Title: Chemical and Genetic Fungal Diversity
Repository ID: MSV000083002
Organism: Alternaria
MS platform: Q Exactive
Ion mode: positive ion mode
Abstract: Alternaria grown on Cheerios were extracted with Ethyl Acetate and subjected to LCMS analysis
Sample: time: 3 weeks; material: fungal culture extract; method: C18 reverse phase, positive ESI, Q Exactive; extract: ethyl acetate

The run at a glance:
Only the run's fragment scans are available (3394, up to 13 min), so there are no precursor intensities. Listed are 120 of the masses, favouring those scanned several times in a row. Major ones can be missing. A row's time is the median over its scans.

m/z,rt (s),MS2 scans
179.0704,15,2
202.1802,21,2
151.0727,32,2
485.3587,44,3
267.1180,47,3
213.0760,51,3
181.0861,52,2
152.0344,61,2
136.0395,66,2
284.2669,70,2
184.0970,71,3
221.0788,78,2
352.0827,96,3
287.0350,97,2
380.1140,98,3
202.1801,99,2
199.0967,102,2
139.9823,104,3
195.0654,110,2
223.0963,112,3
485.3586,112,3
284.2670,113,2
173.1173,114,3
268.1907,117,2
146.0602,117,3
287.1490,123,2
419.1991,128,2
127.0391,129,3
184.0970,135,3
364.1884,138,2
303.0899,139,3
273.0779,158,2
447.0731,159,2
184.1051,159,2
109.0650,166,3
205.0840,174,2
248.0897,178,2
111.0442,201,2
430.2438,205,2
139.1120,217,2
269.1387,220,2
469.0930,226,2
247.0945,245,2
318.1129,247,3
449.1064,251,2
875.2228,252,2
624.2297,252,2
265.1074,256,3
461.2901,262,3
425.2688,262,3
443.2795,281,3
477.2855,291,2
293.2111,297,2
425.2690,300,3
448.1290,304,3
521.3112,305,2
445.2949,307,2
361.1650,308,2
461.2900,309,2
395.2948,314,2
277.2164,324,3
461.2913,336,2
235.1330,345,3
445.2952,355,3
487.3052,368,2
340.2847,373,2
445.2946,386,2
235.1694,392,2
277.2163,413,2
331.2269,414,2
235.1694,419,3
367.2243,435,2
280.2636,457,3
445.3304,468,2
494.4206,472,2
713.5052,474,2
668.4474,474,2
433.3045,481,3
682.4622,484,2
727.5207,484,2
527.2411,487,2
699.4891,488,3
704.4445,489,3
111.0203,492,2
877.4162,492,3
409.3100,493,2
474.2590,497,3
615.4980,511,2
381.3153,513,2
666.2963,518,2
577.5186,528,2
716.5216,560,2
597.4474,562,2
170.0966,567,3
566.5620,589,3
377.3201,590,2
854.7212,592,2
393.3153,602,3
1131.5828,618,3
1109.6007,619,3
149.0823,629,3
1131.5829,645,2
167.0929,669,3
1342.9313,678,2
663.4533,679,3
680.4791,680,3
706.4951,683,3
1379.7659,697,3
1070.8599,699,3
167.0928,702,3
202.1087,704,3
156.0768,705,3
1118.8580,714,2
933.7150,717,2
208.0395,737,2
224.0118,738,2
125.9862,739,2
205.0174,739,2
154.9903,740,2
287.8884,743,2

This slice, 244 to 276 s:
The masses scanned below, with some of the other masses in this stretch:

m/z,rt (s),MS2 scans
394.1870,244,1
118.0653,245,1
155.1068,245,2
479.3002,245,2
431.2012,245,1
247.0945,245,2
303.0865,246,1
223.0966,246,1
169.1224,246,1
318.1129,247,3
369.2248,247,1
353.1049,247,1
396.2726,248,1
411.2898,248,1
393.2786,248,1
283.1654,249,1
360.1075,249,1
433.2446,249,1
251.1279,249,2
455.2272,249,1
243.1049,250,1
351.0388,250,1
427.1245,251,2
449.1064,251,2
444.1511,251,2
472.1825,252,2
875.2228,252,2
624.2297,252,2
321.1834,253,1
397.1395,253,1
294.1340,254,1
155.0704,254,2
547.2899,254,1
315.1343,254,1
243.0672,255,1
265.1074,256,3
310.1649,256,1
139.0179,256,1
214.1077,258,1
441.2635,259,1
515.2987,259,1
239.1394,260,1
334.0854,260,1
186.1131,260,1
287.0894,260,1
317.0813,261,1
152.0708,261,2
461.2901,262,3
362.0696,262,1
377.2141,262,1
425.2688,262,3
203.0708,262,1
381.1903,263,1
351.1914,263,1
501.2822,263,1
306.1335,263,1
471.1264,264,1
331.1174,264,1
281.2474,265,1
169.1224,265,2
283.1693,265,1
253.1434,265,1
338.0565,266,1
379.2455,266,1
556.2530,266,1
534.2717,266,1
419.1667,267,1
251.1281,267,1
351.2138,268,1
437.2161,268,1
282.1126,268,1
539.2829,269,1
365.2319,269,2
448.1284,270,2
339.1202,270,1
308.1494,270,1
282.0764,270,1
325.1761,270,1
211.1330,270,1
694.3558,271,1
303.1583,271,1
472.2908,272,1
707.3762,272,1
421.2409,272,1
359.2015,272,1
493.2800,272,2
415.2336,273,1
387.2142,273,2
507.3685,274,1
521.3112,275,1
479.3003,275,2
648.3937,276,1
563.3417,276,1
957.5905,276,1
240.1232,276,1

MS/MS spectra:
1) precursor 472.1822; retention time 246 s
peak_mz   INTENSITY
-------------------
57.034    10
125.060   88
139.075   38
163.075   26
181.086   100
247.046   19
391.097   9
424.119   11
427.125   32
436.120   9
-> Precursor loses C2H7N to 427.125. Low-mass fragments fit 139.075 C8H11O2+, 125.060 C7H9O2+, 57.034 C3H5O+.

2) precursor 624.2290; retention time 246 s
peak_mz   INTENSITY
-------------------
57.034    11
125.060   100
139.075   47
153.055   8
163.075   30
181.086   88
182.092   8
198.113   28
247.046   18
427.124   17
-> Ranked ion formulas (unconfirmed): C29H38NO14+ 0.73. If right, neutral C29H34O14, [M+NH4]+. Under C29H38NO14+: assigned product ions: 427.124 C19H23O11+, 247.046 C9H11O8+, 198.113 C10H16NO3+, 181.086 C10H13O3+, 163.075 C10H11O2+, 153.055 C8H9O3+, 139.075 C8H11O2+, 125.060 C7H9O2+, 57.034 C3H5O+.

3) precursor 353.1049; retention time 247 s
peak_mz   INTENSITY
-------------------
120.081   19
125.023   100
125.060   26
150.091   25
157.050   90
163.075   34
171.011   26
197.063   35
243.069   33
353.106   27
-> Ranked ion formulas (unconfirmed): C17H21O6S+ 0.20. Low-mass fragments fit 157.050 C7H9O4+, 150.091 C9H12NO+, 125.060 C7H9O2+, 125.023 C6H5O3+, 120.081 C8H10N+.

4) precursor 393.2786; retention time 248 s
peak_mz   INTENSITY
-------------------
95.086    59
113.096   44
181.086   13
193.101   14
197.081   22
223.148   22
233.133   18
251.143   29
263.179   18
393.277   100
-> Best ion formula, uncertain: C27H37O2+. Another ion of the same compound would help confirm this.
Peak formulas, by exact mass: 95.086 C7H11+; 113.096 C7H13O+; 193.101 C15H13+; 223.148 C17H19+ (loss of C10H18O2); 233.133 C18H17+ (loss of C9H20O2); 251.143 C18H19O+ (loss of C9H18O); 263.179 C20H23+ (loss of C7H14O2); 393.277 C27H37O2+ (precursor)

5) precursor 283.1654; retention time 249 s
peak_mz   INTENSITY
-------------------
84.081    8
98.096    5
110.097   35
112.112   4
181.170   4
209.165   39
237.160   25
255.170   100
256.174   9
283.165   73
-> Composition C14H23N2O4+; not identified further. Likely class: Carboxylic acids and derivatives.
Peak formulas, by exact mass: 84.081 C5H10N+ (loss of C9H13NO4); 98.096 C6H12N+ (loss of C8H11NO4); 110.097 C7H12N+ (loss of C7H11NO4); 181.170 C11H21N2+ (loss of C3H2O4); 209.165 C12H21N2O+ (loss of C2H2O3); 237.160 C13H21N2O2+ (loss of CH2O2); 255.170 C13H23N2O3+ (loss of CO); 283.165 C14H23N2O4+ (precursor)

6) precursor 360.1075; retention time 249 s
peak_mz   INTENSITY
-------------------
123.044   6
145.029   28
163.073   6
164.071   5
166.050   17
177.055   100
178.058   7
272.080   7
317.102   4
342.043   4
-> Likely formula C18H17NO7 ([M+H]+, ion C18H18NO7+). Likely class: Cinnamic acids and derivatives.
Peak formulas, by exact mass: 123.044 C7H7O2+; 145.029 C9H5O2+; 164.071 C9H10NO2+ (loss of C9H8O5); 166.050 C8H8NO3+ (loss of C10H10O4); 177.055 C10H9O3+ (loss of C8H9NO4)

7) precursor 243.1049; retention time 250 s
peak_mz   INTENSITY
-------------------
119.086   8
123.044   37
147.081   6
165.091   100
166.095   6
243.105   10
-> Best ion formula, uncertain: C12H19O3S+.
Peak formulas, by exact mass: 119.086 C9H11+ (loss of C3H8O3S); 123.044 C7H7O2+ (loss of C5H12OS); 147.081 C10H11O+; 165.091 C10H13O2+ (loss of C2H6OS); 243.105 C12H19O3S+ (precursor)

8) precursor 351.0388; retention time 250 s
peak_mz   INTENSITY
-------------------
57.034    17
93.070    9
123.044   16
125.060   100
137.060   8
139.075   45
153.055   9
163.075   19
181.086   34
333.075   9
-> Ranked ion formulas (unconfirmed): C12H15O10S+ 0.24. Low-mass fragments fit 153.055 C8H9O3+, 139.075 C8H11O2+, 137.060 C8H9O2+, 125.060 C7H9O2+, 123.044 C7H7O2+, 93.070 C7H9+, 57.034 C3H5O+.

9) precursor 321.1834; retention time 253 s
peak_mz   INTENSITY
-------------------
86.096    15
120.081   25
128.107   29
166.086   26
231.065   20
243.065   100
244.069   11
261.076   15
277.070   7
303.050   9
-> Low-mass fragments fit 128.107 C7H14NO+, 120.081 C8H10N+, 86.096 C5H12N+.

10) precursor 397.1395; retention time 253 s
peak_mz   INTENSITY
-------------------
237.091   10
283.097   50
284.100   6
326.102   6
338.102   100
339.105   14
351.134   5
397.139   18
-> Best ion formula, uncertain: C21H21N2O6+.
Peak formulas, by exact mass: 237.091 C16H13O2+ (loss of C5H8N2O4); 283.097 C17H15O4+ (loss of C4H6N2O2); 326.102 C18H16NO5+ (loss of C3H5NO); 338.102 C19H16NO5+ (loss of C2H5NO); 351.134 C20H19N2O4+ (loss of CH2O2); 397.139 C21H21N2O6+ (precursor)

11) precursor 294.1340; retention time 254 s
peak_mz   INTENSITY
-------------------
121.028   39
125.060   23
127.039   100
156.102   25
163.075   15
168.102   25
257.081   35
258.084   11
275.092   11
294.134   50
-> Likely formula C15H19NO5 ([M+H]+, ion C15H20NO5+).
Peak formulas, by exact mass: 121.028 C7H5O2+ (loss of C8H15NO3); 125.060 C7H9O2+ (loss of C8H11NO3); 127.039 C6H7O3+ (loss of C9H13NO2); 156.102 C8H14NO2+ (loss of C7H6O3); 163.075 C10H11O2+ (loss of C5H9NO3); 168.102 C9H14NO2+ (loss of C6H6O3); 294.134 C15H20NO5+ (precursor)

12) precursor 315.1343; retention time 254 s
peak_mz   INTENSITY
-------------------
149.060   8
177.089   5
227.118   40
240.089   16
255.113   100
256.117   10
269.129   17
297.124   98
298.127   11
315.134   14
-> Likely formula C17H18N2O4 ([M+H]+, ion C17H19N2O4+).
Peak formulas, by exact mass: 149.060 C9H9O2+ (loss of C8H10N2O2); 227.118 C14H15N2O+ (loss of C3H4O3); 240.089 C14H12N2O2+•; 255.113 C15H15N2O2+ (loss of C2H4O2); 269.129 C16H17N2O2+ (loss of CH2O2); 297.124 C17H17N2O3+ (loss of H2O); 315.134 C17H19N2O4+ (precursor)

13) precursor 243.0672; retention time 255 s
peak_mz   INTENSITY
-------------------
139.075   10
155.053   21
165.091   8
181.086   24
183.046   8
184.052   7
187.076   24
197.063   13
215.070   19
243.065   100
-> Best ion formula, uncertain: C14H11O4+.

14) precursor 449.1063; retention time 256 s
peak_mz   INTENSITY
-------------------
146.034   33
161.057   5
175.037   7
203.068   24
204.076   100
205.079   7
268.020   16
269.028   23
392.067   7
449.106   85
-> Likely formula C20H26O6S2 ([M+Na]+, ion C20H26NaO6S2+).
Peak formulas, by exact mass: 146.034 C7H7NaO2+•; 161.057 C8H10NaO2+; 175.037 C8H8NaO3+; 203.068 C10H12NaO3+; 204.076 C10H13NaO3+•; 268.020 C10H13NaO3S2+•; 269.028 C10H14NaO3S2+ (loss of C10H12O3); 449.106 C20H26NaO6S2+ (precursor)

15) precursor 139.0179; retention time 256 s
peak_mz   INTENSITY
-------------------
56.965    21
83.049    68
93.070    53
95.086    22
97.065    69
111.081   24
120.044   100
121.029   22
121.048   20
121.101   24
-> Probably not a sample metabolite as such: calcium adduct ion, CaC4H7N2O+. This scan alone may not settle the call.

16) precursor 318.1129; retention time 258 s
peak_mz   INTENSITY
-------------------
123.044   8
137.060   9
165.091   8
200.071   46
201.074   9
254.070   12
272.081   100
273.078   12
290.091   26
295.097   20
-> Low-mass fragments fit 137.060 C8H9O2+, 123.044 C7H7O2+.

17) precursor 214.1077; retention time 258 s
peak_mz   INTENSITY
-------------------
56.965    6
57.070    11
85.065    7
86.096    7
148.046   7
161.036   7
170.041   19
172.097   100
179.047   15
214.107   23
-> Likely formula C10H15NO4 ([M+H]+, ion C10H16NO4+).
Peak formulas, by exact mass: 57.070 C4H9+ (loss of C6H7NO4); 85.065 C5H9O+ (loss of C5H7NO3); 86.096 C5H12N+ (loss of C5H4O4); 172.097 C8H14NO3+ (loss of C2H2O); 214.107 C10H16NO4+ (precursor)

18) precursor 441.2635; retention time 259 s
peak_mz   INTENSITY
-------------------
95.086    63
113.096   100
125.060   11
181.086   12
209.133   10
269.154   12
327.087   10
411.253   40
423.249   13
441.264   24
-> Composition C27H37O5+; not identified further.
Peak formulas, by exact mass: 95.086 C7H11+; 113.096 C7H13O+; 125.060 C7H9O2+; 181.086 C10H13O3+; 209.133 C16H17+; 269.154 C18H21O2+ (loss of C9H16O3); 411.253 C26H35O4+ (loss of CH2O); 441.264 C27H37O5+ (precursor)

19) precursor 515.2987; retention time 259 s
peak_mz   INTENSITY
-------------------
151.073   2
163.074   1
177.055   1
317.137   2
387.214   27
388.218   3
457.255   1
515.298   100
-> Likely formula C28H44O7 ([M+Na]+, ion C28H44NaO7+).
Peak formulas, by exact mass: 151.073 C7H12NaO2+; 317.137 C16H22NaO5+ (loss of C12H22O2); 387.214 C21H32NaO5+ (loss of C7H12O2); 515.298 C28H44NaO7+ (precursor)

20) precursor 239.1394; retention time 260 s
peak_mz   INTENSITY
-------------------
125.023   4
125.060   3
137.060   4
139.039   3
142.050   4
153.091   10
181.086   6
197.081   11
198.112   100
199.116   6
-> Best ion formula, uncertain: C12H19N2O3+.
Peak formulas, by exact mass: 125.023 C6H5O3+ (loss of C6H14N2); 142.050 C6H8NO3+ (loss of C6H11N); 153.091 C9H13O2+ (loss of C3H6N2O); 181.086 C10H13O3+ (loss of C2H6N2); 198.112 C10H16NO3+ (loss of C2H3N)

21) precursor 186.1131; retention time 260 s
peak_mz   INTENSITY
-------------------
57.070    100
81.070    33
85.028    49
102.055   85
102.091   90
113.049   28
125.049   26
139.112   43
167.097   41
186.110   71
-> Likely formula C9H15NO3 ([M+H]+, ion C9H16NO3+).
Peak formulas, by exact mass: 57.070 C4H9+ (loss of C5H7NO3); 81.070 C6H9+ (loss of C3H7NO3); 85.028 C4H5O2+ (loss of C5H11NO); 102.055 C4H8NO2+ (loss of C5H8O); 102.091 C5H12NO+ (loss of C4H4O2); 186.110 C9H16NO3+ (precursor)

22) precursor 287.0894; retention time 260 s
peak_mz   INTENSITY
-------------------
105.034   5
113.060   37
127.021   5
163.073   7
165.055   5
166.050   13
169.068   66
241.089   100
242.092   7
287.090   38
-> Best ion formula, uncertain: C14H16NaO5+. This scan alone may not settle the call. Some main peaks are unassigned, so the spectrum may be mixed.

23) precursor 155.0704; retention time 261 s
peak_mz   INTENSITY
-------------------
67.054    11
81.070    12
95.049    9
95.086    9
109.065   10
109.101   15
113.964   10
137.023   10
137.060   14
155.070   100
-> Composition C8H11O3+; not identified further.
Peak formulas, by exact mass: 67.054 C5H7+ (loss of C3H4O3); 81.070 C6H9+ (loss of C2H2O3); 95.049 C6H7O+ (loss of C2H4O2); 109.065 C7H9O+ (loss of CH2O2); 137.060 C8H9O2+ (loss of H2O); 155.070 C8H11O3+ (precursor)

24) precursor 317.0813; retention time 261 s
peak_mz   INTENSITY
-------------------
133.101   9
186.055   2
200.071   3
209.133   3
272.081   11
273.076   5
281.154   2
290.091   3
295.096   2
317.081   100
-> Best ion formula, uncertain: C20H13O4+. Another ion of the same compound would help confirm this.

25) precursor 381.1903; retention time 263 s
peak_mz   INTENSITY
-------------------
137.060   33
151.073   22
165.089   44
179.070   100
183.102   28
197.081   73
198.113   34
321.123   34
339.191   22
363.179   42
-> Likely formula C20H28O7 ([M+H]+, ion C20H29O7+).
Peak formulas, by exact mass: 137.060 C8H9O2+; 179.070 C10H11O3+; 183.102 C10H15O3+ (loss of C10H14O4); 197.081 C10H13O4+ (loss of C10H16O3); 363.179 C20H27O6+ (loss of H2O)

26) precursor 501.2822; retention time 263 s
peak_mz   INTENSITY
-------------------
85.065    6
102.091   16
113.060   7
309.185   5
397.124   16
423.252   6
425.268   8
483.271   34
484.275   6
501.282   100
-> Likely formula C27H42O7 ([M+Na]+, ion C27H42NaO7+).
Peak formulas, by exact mass: 85.065 C5H9O+; 113.060 C6H9O2+; 423.252 C25H36NaO4+ (loss of C2H6O3); 425.268 C27H37O4+; 483.271 C27H40NaO6+ (loss of H2O); 501.282 C27H42NaO7+ (precursor)

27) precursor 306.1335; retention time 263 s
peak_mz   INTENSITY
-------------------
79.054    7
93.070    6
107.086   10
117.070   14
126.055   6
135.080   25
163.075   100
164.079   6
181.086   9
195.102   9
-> Composition C16H20NO5+; not identified further.
Peak formulas, by exact mass: 79.054 C6H7+; 93.070 C7H9+; 107.086 C8H11+ (loss of C8H9NO5); 117.070 C9H9+ (loss of C7H11NO5); 126.055 C6H8NO2+ (loss of C10H12O3); 135.080 C9H11O+ (loss of C7H9NO4); 163.075 C10H11O2+ (loss of C6H9NO3); 181.086 C10H13O3+ (loss of C6H7NO2); 195.102 C11H15O3+ (loss of C5H5NO2)

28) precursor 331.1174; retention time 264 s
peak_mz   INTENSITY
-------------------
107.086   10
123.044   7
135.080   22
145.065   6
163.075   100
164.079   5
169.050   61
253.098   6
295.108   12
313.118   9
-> Ranked ion formulas (unconfirmed): C18H19O6+ 0.69. If right, neutral C18H18O6, [M+H]+. Under C18H19O6+: peaks explained: 169.050 C8H9O4+, 163.075 C10H11O2+, 145.065 C10H9O+, 135.080 C9H11O+, 123.044 C7H7O2+, 107.086 C8H11+.

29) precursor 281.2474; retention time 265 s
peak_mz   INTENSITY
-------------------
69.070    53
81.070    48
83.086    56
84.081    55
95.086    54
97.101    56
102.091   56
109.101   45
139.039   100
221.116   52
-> Low-mass fragments fit 109.101 C8H13+, 97.101 C7H13+, 95.086 C7H11+, 83.086 C6H11+, 81.070 C6H9+, 69.070 C5H9+.

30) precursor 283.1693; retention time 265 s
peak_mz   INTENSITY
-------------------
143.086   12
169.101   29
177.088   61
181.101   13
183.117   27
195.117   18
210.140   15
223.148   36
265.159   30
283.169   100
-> Best ion formula, uncertain: C19H23O2+.
Peak formulas, by exact mass: 143.086 C11H11+ (loss of C8H12O2); 169.101 C13H13+ (loss of C6H10O2); 181.101 C14H13+ (loss of C5H10O2); 183.117 C14H15+ (loss of C5H8O2); 195.117 C15H15+ (loss of C4H8O2); 210.140 C16H18+•; 223.148 C17H19+ (loss of C2H4O2); 265.159 C19H21O+ (loss of H2O); 283.169 C19H23O2+ (precursor)

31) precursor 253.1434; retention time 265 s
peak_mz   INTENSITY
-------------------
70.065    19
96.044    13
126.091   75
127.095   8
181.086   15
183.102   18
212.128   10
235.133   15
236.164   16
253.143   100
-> Precursor loses H2O to 235.133. Low-mass fragments fit 70.065 C4H8N+.

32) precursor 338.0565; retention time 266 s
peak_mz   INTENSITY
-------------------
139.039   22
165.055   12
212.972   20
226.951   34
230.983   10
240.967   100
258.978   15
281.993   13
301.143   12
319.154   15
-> Likely inorganic or metal-containing ion. This scan alone may not settle the call.

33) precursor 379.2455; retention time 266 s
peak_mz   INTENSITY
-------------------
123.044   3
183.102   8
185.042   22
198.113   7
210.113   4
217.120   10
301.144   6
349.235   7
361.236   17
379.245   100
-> Likely formula C20H36O5 ([M+Na]+, ion C20H36NaO5+). This scan alone may not settle the call.
Peak formulas, by exact mass: 123.044 C7H7O2+; 183.102 C10H15O3+ (loss of C10H21NaO2); 185.042 C6H10NaO5+ (loss of C14H26); 217.120 C12H18NaO2+ (loss of C8H18O3); 349.235 C19H34NaO4+ (loss of CH2O); 361.236 C20H34NaO4+ (loss of H2O); 379.245 C20H36NaO5+ (precursor)

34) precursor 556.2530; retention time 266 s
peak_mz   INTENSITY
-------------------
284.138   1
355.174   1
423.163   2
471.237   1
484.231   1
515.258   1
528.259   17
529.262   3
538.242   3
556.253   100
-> Likely formula C29H35N5O5 ([M+Na]+, ion C29H35N5NaO5+). Likely class: Carboxylic acids and derivatives.
Peak formulas, by exact mass: 355.174 C17H24N4NaO3+; 423.163 C20H24N4NaO5+ (loss of C9H11N); 471.237 C26H32N4NaO3+ (loss of C3H3NO2); 484.231 C26H31N5NaO3+ (loss of C3H4O2); 528.259 C28H35N5NaO4+ (loss of CO); 538.242 C29H33N5NaO4+ (loss of H2O); 556.253 C29H35N5NaO5+ (precursor)

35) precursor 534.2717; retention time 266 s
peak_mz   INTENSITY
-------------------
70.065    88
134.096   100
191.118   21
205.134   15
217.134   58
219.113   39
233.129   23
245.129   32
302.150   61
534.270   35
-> Elutes with scan 34, and together they fit one molecule, C29H35N5O5, as [M+Na]+ there and [M+H]+ here. The ion is then C29H36N5O5+.
Possible structures for C29H35N5O5 [M+H]+ (probability): 20% CC1NC(=O)C(Cc2ccccc2)N(C)C(=O)CNC(=O)C(Cc2ccccc2)NC(=O)C2CCCN2C1=O (in silico); 80% something else
Peak formulas, by exact mass: 70.065 C4H8N+; 134.096 C9H12N+; 191.118 C11H15N2O+; 205.134 C12H17N2O+; 217.134 C13H17N2O+; 219.113 C12H15N2O2+; 233.129 C13H17N2O2+; 245.129 C14H17N2O2+; 302.150 C16H20N3O3+; 534.270 C29H36N5O5+ (precursor)

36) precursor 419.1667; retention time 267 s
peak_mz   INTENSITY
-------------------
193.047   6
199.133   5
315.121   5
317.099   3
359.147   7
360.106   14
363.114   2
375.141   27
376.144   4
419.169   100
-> Precursor loses C2H4O2 to 359.147.

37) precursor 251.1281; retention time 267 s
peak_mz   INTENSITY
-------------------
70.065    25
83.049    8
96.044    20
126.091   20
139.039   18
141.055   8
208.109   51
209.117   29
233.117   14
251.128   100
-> Precursor loses H2O to 233.117, C2H2O to 209.117. Low-mass fragments fit 141.055 C7H9O3+, 139.039 C7H7O3+, 126.091 C7H12NO+, 83.049 C5H7O+, 70.065 C4H8N+.

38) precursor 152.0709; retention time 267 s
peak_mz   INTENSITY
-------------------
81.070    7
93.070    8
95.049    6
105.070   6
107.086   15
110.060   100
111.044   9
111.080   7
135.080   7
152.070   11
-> Likely formula C8H9NO2 ([M+H]+, ion C8H10NO2+).
Possible structures for C8H9NO2 [M+H]+ (probability): 50% Acetaminophen, CC(=O)Nc1ccc(O)cc1; 13% 3-Acetamidophenol, CC(=O)Nc1cccc(O)c1; 3% N-(6-oxocyclohexa-1,4-dien-1-yl)acetamide, CC(=O)NC1=CCC=CC1=O; 34% something else
Peak formulas, by exact mass: 81.070 C6H9+ (loss of C2HNO2); 93.070 C7H9+ (loss of CHNO2); 95.049 C6H7O+ (loss of C2H3NO); 110.060 C6H8NO+ (loss of C2H2O); 111.044 C6H7O2+ (loss of C2H3N); 152.070 C8H10NO2+ (precursor)

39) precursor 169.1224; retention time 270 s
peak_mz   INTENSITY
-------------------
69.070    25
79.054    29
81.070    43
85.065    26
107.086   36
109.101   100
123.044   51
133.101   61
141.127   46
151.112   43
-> Likely formula C10H16O2 ([M+H]+, ion C10H17O2+). Likely class: Lactones.
Peak formulas, by exact mass: 69.070 C5H9+ (loss of C5H8O2); 79.054 C6H7+ (loss of C4H10O2); 81.070 C6H9+ (loss of C4H8O2); 85.065 C5H9O+ (loss of C5H8O); 107.086 C8H11+ (loss of C2H6O2); 109.101 C8H13+ (loss of C2H4O2); 133.101 C10H13+ (loss of 2 H2O); 141.127 C9H17O+ (loss of CO); 151.112 C10H15O+ (loss of H2O)

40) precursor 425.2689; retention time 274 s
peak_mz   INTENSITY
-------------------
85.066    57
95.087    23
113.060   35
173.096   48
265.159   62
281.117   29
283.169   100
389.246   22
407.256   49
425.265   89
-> Low-mass fragments fit 113.060 C6H9O2+.

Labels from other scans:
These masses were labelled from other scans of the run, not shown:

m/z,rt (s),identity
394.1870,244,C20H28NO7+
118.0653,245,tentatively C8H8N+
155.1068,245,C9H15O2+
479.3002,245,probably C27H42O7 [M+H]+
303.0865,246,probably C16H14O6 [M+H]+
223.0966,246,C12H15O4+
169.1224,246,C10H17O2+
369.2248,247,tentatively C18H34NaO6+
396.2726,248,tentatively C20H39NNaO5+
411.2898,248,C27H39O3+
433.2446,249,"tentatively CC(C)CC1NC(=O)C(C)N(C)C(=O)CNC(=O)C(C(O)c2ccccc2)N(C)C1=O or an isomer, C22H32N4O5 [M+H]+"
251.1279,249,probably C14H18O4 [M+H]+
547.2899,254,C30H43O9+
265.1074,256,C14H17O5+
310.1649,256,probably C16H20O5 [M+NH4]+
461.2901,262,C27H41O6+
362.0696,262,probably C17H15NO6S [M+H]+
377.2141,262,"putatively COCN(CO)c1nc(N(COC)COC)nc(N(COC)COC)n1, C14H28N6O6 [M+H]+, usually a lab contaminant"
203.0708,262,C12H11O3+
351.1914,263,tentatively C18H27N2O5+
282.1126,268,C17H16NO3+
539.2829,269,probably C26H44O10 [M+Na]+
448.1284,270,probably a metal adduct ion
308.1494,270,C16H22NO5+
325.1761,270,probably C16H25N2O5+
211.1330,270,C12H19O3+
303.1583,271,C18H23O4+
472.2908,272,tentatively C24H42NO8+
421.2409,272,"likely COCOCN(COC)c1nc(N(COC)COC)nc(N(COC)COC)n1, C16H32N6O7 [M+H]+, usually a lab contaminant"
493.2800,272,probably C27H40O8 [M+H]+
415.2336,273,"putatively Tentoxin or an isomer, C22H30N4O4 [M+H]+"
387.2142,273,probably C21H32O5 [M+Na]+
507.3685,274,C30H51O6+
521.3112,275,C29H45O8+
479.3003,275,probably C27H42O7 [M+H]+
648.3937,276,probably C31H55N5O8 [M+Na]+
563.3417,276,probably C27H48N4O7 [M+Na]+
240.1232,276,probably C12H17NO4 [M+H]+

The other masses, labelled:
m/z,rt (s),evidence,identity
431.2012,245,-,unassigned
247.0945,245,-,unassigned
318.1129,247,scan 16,unassigned
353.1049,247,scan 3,unassigned
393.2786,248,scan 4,tentatively C27H37O2+
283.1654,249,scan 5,C14H23N2O4+
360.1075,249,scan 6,probably C18H17NO7 [M+H]+
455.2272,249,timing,probably [M+Na]+ of the molecule that gives 433.2446 (C22H32N4O5)
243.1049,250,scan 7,tentatively C12H19O3S+
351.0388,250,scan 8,unassigned
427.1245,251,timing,probably [M+H]+ of the molecule that gives 449.1064 (C20H26O6S2)
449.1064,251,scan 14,probably C20H26O6S2 [M+Na]+
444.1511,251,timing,probably [M+NH4]+ of the molecule that gives 449.1064 (C20H26O6S2)
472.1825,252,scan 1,unassigned
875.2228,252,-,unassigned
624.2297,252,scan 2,unassigned
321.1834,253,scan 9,unassigned
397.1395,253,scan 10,tentatively C21H21N2O6+
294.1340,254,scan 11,probably C15H19NO5 [M+H]+
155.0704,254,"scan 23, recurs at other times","C8H11O3+ (perhaps background, or a peak's tail)"
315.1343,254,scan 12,probably C17H18N2O4 [M+H]+
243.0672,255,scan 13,tentatively C14H11O4+
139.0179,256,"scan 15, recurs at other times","probably a calcium adduct ion (perhaps background, or a peak's tail)"
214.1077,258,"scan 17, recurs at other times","probably C10H15NO4 [M+H]+ (perhaps background, or a peak's tail)"
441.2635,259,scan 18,C27H37O5+
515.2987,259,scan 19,probably C28H44O7 [M+Na]+
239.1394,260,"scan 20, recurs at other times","tentatively C12H19N2O3+ (perhaps background, or a peak's tail)"
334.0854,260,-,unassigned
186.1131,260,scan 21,probably C9H15NO3 [M+H]+
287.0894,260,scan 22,tentatively C14H16NaO5+ (the spectrum may be mixed)
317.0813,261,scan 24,tentatively C20H13O4+
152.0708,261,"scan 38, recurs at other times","probably C8H9NO2 [M+H]+ (perhaps background, or a peak's tail)"
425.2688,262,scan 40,unassigned
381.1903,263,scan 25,probably C20H28O7 [M+H]+
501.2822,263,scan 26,probably C27H42O7 [M+Na]+
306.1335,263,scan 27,C16H20NO5+
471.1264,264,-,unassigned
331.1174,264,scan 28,unassigned
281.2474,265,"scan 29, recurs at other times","unassigned (perhaps background, or a peak's tail)"
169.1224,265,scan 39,probably C10H16O2 [M+H]+
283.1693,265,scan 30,tentatively C19H23O2+
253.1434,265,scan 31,unassigned
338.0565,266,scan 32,probably an inorganic or metal-containing ion
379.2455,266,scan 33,probably C20H36O5 [M+Na]+
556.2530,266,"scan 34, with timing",probably [M+Na]+ of the molecule that gives 534.2717 (C29H35N5O5)
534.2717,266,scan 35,probably C29H35N5O5 [M+H]+
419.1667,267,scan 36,unassigned
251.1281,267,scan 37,unassigned
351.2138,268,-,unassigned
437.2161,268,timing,probably [M+Na]+ of the molecule that gives 415.2336 (putatively Tentoxin or an isomer)
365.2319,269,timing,probably [M+H]+ of the molecule that gives 387.2142 (C21H32O5)
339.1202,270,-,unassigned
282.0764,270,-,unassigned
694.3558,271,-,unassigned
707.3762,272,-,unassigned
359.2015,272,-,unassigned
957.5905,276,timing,probably [2M+H]+ of the molecule that gives 479.3003 (C27H42O7)

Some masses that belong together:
- At 249 s, 2 masses probably come from one molecule, tentatively CC(C)CC1NC(=O)C(C)N(C)C(=O)CNC(=O)C(C(O)c2ccccc2)N(C)C1=O or an isomer (C22H32N4O5): 433.2446 [M+H]+ and 455.2272 [M+Na]+.
- At 251 s, 3 masses probably come from one molecule, C20H26O6S2: 449.1064 [M+Na]+, 427.1245 [M+H]+ and 444.1511 [M+NH4]+.
- At 266 s, 2 masses probably come from one molecule, C29H35N5O5: 534.2717 [M+H]+ and 556.2530 [M+Na]+.
- At 273 s, 2 masses probably come from one molecule, putatively Tentoxin or an isomer (C22H30N4O4): 415.2336 [M+H]+ and 437.2161 [M+Na]+.
- At 273 s, 2 masses probably come from one molecule, C21H32O5: 387.2142 [M+Na]+ and 365.2319 [M+H]+.
- At 275 s, 2 masses probably come from one molecule, C27H42O7: 479.3003 [M+H]+ and 957.5905 [2M+H]+.